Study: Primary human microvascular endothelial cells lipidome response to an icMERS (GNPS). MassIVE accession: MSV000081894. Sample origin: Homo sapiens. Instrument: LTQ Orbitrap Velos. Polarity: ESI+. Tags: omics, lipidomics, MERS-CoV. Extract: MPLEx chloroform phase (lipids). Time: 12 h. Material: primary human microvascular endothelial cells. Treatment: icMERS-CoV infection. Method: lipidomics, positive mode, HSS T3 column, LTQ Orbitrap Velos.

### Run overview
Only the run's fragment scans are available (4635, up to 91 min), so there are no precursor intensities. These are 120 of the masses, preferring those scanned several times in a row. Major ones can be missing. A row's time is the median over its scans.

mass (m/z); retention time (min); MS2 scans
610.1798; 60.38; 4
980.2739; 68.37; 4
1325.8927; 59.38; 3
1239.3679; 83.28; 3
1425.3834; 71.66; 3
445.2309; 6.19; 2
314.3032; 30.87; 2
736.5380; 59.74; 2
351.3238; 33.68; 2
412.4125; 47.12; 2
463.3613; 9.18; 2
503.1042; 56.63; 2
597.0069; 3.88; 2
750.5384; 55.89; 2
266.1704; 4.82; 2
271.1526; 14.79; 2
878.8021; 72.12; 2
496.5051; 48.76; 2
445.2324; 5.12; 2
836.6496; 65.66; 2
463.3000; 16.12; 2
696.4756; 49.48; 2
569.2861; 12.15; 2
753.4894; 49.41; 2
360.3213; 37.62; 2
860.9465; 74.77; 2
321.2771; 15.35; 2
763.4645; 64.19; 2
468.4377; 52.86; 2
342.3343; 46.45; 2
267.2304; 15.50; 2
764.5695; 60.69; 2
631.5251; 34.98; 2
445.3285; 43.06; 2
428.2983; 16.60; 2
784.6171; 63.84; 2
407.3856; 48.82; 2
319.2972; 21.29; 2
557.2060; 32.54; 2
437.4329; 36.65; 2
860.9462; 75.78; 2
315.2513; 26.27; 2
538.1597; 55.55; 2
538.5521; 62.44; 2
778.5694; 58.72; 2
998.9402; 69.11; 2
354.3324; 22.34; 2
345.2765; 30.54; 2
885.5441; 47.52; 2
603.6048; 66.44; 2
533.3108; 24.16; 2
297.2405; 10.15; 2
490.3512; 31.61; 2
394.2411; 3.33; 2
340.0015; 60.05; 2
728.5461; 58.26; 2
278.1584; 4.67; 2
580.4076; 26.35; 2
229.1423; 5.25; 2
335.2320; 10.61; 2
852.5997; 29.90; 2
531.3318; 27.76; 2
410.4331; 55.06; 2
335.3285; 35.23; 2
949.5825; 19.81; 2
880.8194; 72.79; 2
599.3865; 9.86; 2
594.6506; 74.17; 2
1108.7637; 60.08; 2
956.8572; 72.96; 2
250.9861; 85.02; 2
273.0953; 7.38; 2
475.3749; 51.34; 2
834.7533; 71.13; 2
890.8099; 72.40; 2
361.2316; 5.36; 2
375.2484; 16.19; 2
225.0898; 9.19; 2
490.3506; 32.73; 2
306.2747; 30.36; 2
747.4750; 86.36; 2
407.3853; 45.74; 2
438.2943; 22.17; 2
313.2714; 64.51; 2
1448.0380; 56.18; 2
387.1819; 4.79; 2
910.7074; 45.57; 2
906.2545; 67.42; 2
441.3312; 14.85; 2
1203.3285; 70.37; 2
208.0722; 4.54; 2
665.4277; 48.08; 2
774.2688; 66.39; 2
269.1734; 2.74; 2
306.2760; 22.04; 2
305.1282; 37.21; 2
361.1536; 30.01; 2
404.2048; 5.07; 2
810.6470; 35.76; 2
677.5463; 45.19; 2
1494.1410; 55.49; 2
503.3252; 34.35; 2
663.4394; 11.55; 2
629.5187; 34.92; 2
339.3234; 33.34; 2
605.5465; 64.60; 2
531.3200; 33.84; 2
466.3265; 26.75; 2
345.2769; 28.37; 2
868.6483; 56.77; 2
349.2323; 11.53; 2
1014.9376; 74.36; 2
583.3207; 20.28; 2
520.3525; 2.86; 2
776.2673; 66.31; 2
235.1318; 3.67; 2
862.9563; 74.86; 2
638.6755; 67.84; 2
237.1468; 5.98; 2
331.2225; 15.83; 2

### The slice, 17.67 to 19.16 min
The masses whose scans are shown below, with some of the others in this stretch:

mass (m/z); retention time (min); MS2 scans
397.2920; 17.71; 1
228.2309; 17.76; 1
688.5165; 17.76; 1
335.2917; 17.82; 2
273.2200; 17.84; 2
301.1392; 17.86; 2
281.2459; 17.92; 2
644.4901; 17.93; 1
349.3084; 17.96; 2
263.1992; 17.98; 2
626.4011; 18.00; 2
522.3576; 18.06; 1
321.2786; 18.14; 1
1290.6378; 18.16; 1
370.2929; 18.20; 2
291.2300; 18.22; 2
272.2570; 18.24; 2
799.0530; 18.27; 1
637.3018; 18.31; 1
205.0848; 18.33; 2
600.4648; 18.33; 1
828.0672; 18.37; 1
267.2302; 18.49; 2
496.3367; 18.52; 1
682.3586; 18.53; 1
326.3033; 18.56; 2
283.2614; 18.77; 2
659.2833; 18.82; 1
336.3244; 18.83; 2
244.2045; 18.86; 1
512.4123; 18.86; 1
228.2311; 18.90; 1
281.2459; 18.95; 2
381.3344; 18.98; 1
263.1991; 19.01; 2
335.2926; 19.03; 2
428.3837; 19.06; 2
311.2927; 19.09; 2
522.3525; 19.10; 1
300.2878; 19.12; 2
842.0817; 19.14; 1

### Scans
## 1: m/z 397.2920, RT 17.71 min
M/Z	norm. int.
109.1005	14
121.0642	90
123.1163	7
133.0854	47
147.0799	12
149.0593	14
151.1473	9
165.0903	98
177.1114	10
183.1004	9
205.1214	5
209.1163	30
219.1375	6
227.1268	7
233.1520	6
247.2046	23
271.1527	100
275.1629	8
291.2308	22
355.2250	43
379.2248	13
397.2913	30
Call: Tentatively nonoxynol 4, CCCCCCCCCc1ccc(OCCOCCOCCOCCO)cc1 or a related isomer (C23H40O5, [M+H]+). Confidence 0.51.
Peak assignments:
m/z 109.1005 C8H13+
m/z 121.0642 C8H9O+
m/z 123.1163 C9H15+
m/z 147.0799 C10H11O+
m/z 149.0593 C9H9O2+
m/z 151.1473 C11H19+
m/z 165.0903 C10H13O2+
m/z 183.1004 C10H15O3+
m/z 205.1214 C13H17O2+
m/z 209.1163 C12H17O3+
m/z 227.1268 C12H19O4+
m/z 247.2046 C17H27O+
m/z 271.1527 C14H23O5+
m/z 291.2308 C19H31O2+
m/z 397.2913 precursor
Chance of each structure for C23H40O5 [M+H]+:
nonoxynol 4, CCCCCCCCCc1ccc(OCCOCCOCCOCCO)cc1: 0.08
CCCCCCC(C)(C)c1ccc(OCCOCCOCCOCCO)cc1: 0.06
not listed: 0.86

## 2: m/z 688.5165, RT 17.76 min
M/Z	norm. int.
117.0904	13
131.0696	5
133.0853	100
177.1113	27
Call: Tentatively CCCCCCCCCCCCOCCOCCOCCOCCOCCOCCOCCOCCOCCOCCOCCO or a related isomer (C34H70O12, [M+NH4]+). Confidence 0.69.
Peak assignments:
m/z 117.0904 C6H13O2+
m/z 131.0696 C6H11O3+
m/z 133.0853 C6H13O3+
m/z 177.1113 C8H17O4+

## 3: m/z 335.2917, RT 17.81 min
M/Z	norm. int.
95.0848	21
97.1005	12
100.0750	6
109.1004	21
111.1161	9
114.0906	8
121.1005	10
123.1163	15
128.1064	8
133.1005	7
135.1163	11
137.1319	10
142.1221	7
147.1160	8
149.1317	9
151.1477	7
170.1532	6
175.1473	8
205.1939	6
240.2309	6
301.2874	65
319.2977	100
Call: Likely formula C22H38O2 ([M+H]+, ion C22H39O2+).

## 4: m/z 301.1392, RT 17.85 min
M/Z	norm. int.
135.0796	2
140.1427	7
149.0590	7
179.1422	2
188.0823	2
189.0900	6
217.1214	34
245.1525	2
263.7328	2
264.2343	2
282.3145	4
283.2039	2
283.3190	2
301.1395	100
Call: Ion formula probably C16H22NaO4+. This spectrum alone may not be enough to confirm it. Confidence 0.73.
Peak assignments:
m/z 135.0796 C9H11O+
m/z 149.0590 C9H9O2+
m/z 179.1422 C12H19O+
m/z 189.0900 C12H13O2+
m/z 217.1214 C14H17O2+ (loss of C2H5NaO2)
m/z 301.1395 precursor
Chance of each structure for C16H22O4 [M+Na]+:
Dibutyl phthalate, CCCCOC(=O)c1ccccc1C(=O)OCCCC: 0.14
Diisobutyl phthalate, CC(C)COC(=O)c1ccccc1C(=O)OCC(C)C: 0.03
not listed: 0.83

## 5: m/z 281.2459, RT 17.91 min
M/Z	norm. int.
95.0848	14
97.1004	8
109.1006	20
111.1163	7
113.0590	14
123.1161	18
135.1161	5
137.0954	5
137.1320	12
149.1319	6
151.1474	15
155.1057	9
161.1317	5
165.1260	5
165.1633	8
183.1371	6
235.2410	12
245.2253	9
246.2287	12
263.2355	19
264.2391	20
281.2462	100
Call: Composition C18H33O2+; not identified further. Confidence 1.00.
Peak assignments:
m/z 95.0848 C7H11+
m/z 97.1004 C7H13+
m/z 109.1006 C8H13+
m/z 111.1163 C8H15+
m/z 113.0590 C6H9O2+
m/z 123.1161 C9H15+
m/z 135.1161 C10H15+
m/z 137.0954 C9H13O+
m/z 137.1320 C10H17+
m/z 149.1319 C11H17+
m/z 151.1474 C11H19+
m/z 155.1057 C9H15O2+
m/z 165.1260 C11H17O+
m/z 165.1633 C12H21+
m/z 183.1371 C11H19O2+ (loss of C7H14)
m/z 235.2410 C17H31+ (loss of CH2O2)
m/z 245.2253 C18H29+ (loss of 2 H2O)
m/z 263.2355 C18H31O+ (loss of H2O)
m/z 281.2462 precursor

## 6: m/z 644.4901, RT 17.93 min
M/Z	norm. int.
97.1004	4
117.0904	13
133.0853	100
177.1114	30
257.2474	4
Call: Tentatively CCCCCCCCCCCCOCCOCCOCCOCCOCCOCCOCCOCCOCCOCCO or a related isomer (C32H66O11, [M+NH4]+). Confidence 0.70. Class: Organooxygen compounds.
Peak assignments:
m/z 97.1004 C7H13+
m/z 117.0904 C6H13O2+
m/z 133.0853 C6H13O3+
m/z 177.1114 C8H17O4+

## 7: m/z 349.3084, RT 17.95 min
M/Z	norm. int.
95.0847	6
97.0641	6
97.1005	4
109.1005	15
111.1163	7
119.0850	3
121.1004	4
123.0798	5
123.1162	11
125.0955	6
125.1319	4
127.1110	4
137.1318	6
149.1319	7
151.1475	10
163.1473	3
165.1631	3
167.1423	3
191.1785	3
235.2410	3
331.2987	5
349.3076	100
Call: Composition C23H41O2+; not identified further. Confidence 0.97.
Peak assignments:
m/z 95.0847 C7H11+
m/z 97.0641 C6H9O+
m/z 97.1005 C7H13+
m/z 109.1005 C8H13+
m/z 111.1163 C8H15+
m/z 119.0850 C9H11+
m/z 121.1004 C9H13+
m/z 123.0798 C8H11O+
m/z 123.1162 C9H15+
m/z 125.0955 C8H13O+
m/z 125.1319 C9H17+
m/z 127.1110 C8H15O+
m/z 137.1318 C10H17+
m/z 149.1319 C11H17+
m/z 151.1475 C11H19+
m/z 163.1473 C12H19+
m/z 165.1631 C12H21+
m/z 167.1423 C11H19O+
m/z 191.1785 C14H23+
m/z 235.2410 C17H31+
m/z 331.2987 C23H39O+ (loss of H2O)
m/z 349.3076 precursor

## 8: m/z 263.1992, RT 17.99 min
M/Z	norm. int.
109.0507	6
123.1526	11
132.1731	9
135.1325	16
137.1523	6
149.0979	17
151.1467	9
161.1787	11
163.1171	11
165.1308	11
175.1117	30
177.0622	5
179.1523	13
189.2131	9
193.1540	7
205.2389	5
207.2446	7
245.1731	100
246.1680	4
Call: Composition C17H27O2+; not identified further. This scan alone may not settle the call. Much of the strong signal is not assigned to this ion.

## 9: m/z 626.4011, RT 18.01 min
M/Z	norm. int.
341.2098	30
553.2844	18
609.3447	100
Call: Composition C37H56NO7+; not identified further. This scan alone may not settle the call. Much of the strong signal is not assigned to this ion.

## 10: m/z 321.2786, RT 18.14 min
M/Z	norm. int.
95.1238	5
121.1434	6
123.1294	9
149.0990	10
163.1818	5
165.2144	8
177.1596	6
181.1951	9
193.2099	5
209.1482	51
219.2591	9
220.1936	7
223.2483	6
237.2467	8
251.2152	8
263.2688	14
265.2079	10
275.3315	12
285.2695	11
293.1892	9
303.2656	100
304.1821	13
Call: Ion formula probably C21H37O2+. This scan alone may not settle the call.

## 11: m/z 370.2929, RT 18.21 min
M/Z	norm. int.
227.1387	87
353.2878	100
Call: Ion formula probably C21H40NO4+. Much of the strong signal is not assigned to this ion.

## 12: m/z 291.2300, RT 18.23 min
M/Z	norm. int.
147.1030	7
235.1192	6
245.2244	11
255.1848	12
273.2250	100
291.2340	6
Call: Likely formula C19H30O2 ([M+H]+, ion C19H31O2+). Much of the strong signal is not assigned to this ion.

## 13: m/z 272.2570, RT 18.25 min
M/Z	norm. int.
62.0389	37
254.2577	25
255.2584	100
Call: Ion formula probably C16H34NO2+. Much of the strong signal is not assigned to this ion.

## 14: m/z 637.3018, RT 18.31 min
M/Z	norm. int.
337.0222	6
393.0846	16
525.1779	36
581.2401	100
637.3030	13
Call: Tentative formulas, best first: C29H49O15+ 0.73. Top candidate: [M+H]+ of C29H48O15. Assuming C29H49O15+: assigned product ions: 581.2401 C25H41O15+, 525.1779 C21H33O15+, 393.0846 C11H21O15+. Losses from the precursor: C4H8 to 581.2401.

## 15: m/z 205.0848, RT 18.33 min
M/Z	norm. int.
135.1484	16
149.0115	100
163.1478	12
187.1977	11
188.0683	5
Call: Ion formula probably C12H13O3+. This scan alone may not settle the call. Much of the strong signal is not assigned to this ion.

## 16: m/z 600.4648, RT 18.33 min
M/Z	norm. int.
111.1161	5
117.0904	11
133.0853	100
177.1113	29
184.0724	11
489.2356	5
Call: [M+NH4]+ of C30H62O10; probably Polidocanol, CCCCCCCCCCCCOCCOCCOCCOCCOCCOCCOCCOCCOCCO or a near isomer. Confidence 0.89. Class: Organooxygen compounds.
Peak assignments:
m/z 111.1161 C8H15+
m/z 117.0904 C6H13O2+
m/z 133.0853 C6H13O3+
m/z 177.1113 C8H17O4+

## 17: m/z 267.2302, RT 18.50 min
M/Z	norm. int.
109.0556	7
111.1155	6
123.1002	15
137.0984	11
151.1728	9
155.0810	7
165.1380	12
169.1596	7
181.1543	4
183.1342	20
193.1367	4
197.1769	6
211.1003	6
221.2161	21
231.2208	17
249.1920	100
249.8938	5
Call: Composition C17H31O2+; not identified further. This scan alone may not settle the call. Much of the strong signal is not assigned to this ion.

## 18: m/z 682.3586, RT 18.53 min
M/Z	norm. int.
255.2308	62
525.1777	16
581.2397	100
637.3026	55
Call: Tentative formulas, best first: C31H56NO15+ 0.46. Losses from the precursor: C2H7N to 637.3026.

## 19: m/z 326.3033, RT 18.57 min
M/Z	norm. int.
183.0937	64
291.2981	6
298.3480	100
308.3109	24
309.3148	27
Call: Composition C20H40NO2+; not identified further. This scan alone may not settle the call. Much of the strong signal is not assigned to this ion.

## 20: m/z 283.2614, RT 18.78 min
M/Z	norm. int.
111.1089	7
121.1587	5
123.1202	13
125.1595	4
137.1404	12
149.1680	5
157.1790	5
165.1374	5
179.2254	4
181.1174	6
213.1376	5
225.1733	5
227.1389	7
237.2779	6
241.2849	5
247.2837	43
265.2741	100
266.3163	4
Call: Ion formula probably C18H35O2+. Much of the strong signal is not assigned to this ion.

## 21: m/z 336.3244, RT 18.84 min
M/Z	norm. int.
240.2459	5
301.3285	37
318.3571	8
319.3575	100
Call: Composition C22H42NO+; not identified further. This scan alone may not settle the call. Much of the strong signal is not assigned to this ion.

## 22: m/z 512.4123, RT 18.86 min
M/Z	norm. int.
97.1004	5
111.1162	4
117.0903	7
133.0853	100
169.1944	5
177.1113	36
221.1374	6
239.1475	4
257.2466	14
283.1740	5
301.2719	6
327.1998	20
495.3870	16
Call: Likely formula C26H54O8 ([M+NH4]+, ion C26H58NO8+). Confidence 0.92.
Peak assignments:
m/z 97.1004 C7H13+
m/z 111.1162 C8H15+
m/z 117.0903 C6H13O2+
m/z 133.0853 C6H13O3+
m/z 169.1944 C12H25+
m/z 177.1113 C8H17O4+
m/z 221.1374 C10H21O5+
m/z 239.1475 C10H23O6+
m/z 257.2466 C16H33O2+
m/z 283.1740 C12H27O7+
m/z 327.1998 C14H31O8+
m/z 495.3870 C26H55O8+ (loss of NH3)
Chance of each structure for C26H54O8 [M+NH4]+:
Dodecylheptaglycol, CCCCCCCCCCCCOCCOCCOCCOCCOCCOCCOCCO: 0.35
CCCCCCCCCCC(C)OCCOCCOCCOCCOCCOCCOCCO (in silico): 0.04
CCCCCCCC(CCCC)OCCOCCOCCOCCOCCOCCOCCO: 0.04
not listed: 0.57

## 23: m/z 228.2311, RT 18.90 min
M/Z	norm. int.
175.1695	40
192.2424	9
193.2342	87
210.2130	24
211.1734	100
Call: Ion formula probably C14H30NO+. This scan alone may not settle the call. Much of the strong signal is not assigned to this ion.

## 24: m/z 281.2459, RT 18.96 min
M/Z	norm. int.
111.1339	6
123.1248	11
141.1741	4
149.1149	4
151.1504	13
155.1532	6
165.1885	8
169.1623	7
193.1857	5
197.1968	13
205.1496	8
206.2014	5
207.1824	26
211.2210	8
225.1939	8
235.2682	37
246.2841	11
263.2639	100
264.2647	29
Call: Composition C18H33O2+; not identified further. This scan alone may not settle the call. Much of the strong signal is not assigned to this ion.

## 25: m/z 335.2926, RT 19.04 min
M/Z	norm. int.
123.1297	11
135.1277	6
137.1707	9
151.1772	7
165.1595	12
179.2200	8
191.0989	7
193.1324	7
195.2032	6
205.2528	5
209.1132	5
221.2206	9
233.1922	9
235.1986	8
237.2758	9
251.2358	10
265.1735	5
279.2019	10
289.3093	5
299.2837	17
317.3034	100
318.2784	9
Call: Composition C22H39O2+; not identified further. This scan alone may not settle the call. Much of the strong signal is not assigned to this ion.

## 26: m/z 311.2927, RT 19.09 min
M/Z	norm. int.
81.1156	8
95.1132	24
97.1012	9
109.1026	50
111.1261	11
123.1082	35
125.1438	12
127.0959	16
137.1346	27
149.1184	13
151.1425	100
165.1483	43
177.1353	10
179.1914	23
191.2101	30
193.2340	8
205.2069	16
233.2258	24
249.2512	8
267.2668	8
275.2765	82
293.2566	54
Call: Likely formula C20H38O2 ([M+H]+, ion C20H39O2+). Much of the strong signal is not assigned to this ion.

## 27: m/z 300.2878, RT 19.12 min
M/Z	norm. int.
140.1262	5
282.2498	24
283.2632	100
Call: Composition C18H38NO2+; not identified further.

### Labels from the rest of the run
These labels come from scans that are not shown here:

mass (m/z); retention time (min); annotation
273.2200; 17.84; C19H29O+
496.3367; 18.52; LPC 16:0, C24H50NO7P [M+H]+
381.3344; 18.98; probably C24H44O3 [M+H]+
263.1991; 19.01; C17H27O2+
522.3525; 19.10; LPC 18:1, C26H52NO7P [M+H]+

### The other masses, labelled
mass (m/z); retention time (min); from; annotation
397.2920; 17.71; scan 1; tentatively nonoxynol 4 or an isomer, C23H40O5 [M+H]+, usually a lab contaminant
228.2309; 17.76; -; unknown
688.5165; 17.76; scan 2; tentatively CCCCCCCCCCCCOCCOCCOCCOCCOCCOCCOCCOCCOCCOCCOCCO or an isomer, C34H70O12 [M+NH4]+, usually a lab contaminant
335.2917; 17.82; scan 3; probably C22H38O2 [M+H]+
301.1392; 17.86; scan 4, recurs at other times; tentatively C16H22NaO4+ (perhaps background, or a peak's tail)
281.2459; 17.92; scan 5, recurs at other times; C18H33O2+ (perhaps background, or a peak's tail)
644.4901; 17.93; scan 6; tentatively CCCCCCCCCCCCOCCOCCOCCOCCOCCOCCOCCOCCOCCOCCO or an isomer, C32H66O11 [M+NH4]+, usually a lab contaminant
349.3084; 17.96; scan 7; C23H41O2+
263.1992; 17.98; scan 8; probably C17H27O2+ (the spectrum may be mixed)
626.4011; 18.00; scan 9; probably C37H56NO7+ (the spectrum may be mixed)
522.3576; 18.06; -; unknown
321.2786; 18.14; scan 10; tentatively C21H37O2+
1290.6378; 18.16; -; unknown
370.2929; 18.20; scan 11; tentatively C21H40NO4+ (the spectrum may be mixed)
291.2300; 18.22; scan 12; probably C19H30O2 [M+H]+ (the spectrum may be mixed)
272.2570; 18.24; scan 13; tentatively C16H34NO2+ (the spectrum may be mixed)
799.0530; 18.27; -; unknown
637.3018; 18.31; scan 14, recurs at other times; unknown (perhaps background, or a peak's tail)
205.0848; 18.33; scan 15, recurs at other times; tentatively C12H13O3+ (the spectrum may be mixed) (perhaps background, or a peak's tail)
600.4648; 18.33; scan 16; likely Polidocanol or an isomer, C30H62O10 [M+NH4]+, usually a lab contaminant
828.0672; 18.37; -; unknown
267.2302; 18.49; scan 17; probably C17H31O2+ (the spectrum may be mixed)
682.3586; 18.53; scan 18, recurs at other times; unknown (perhaps background, or a peak's tail)
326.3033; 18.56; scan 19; probably C20H40NO2+ (the spectrum may be mixed)
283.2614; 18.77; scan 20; tentatively C18H35O2+ (the spectrum may be mixed)
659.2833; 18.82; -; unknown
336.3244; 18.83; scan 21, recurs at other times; probably C22H42NO+ (the spectrum may be mixed) (perhaps background, or a peak's tail)
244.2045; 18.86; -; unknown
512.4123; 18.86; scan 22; probably C26H54O8 [M+NH4]+
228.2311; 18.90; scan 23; tentatively C14H30NO+ (the spectrum may be mixed)
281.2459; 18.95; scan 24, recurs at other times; probably C18H33O2+ (the spectrum may be mixed) (perhaps background, or a peak's tail)
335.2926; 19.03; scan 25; probably C22H39O2+ (the spectrum may be mixed)
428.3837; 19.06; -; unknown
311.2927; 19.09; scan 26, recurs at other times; probably C20H38O2 [M+H]+ (the spectrum may be mixed) (perhaps background, or a peak's tail)
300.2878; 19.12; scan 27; probably C18H38NO2+
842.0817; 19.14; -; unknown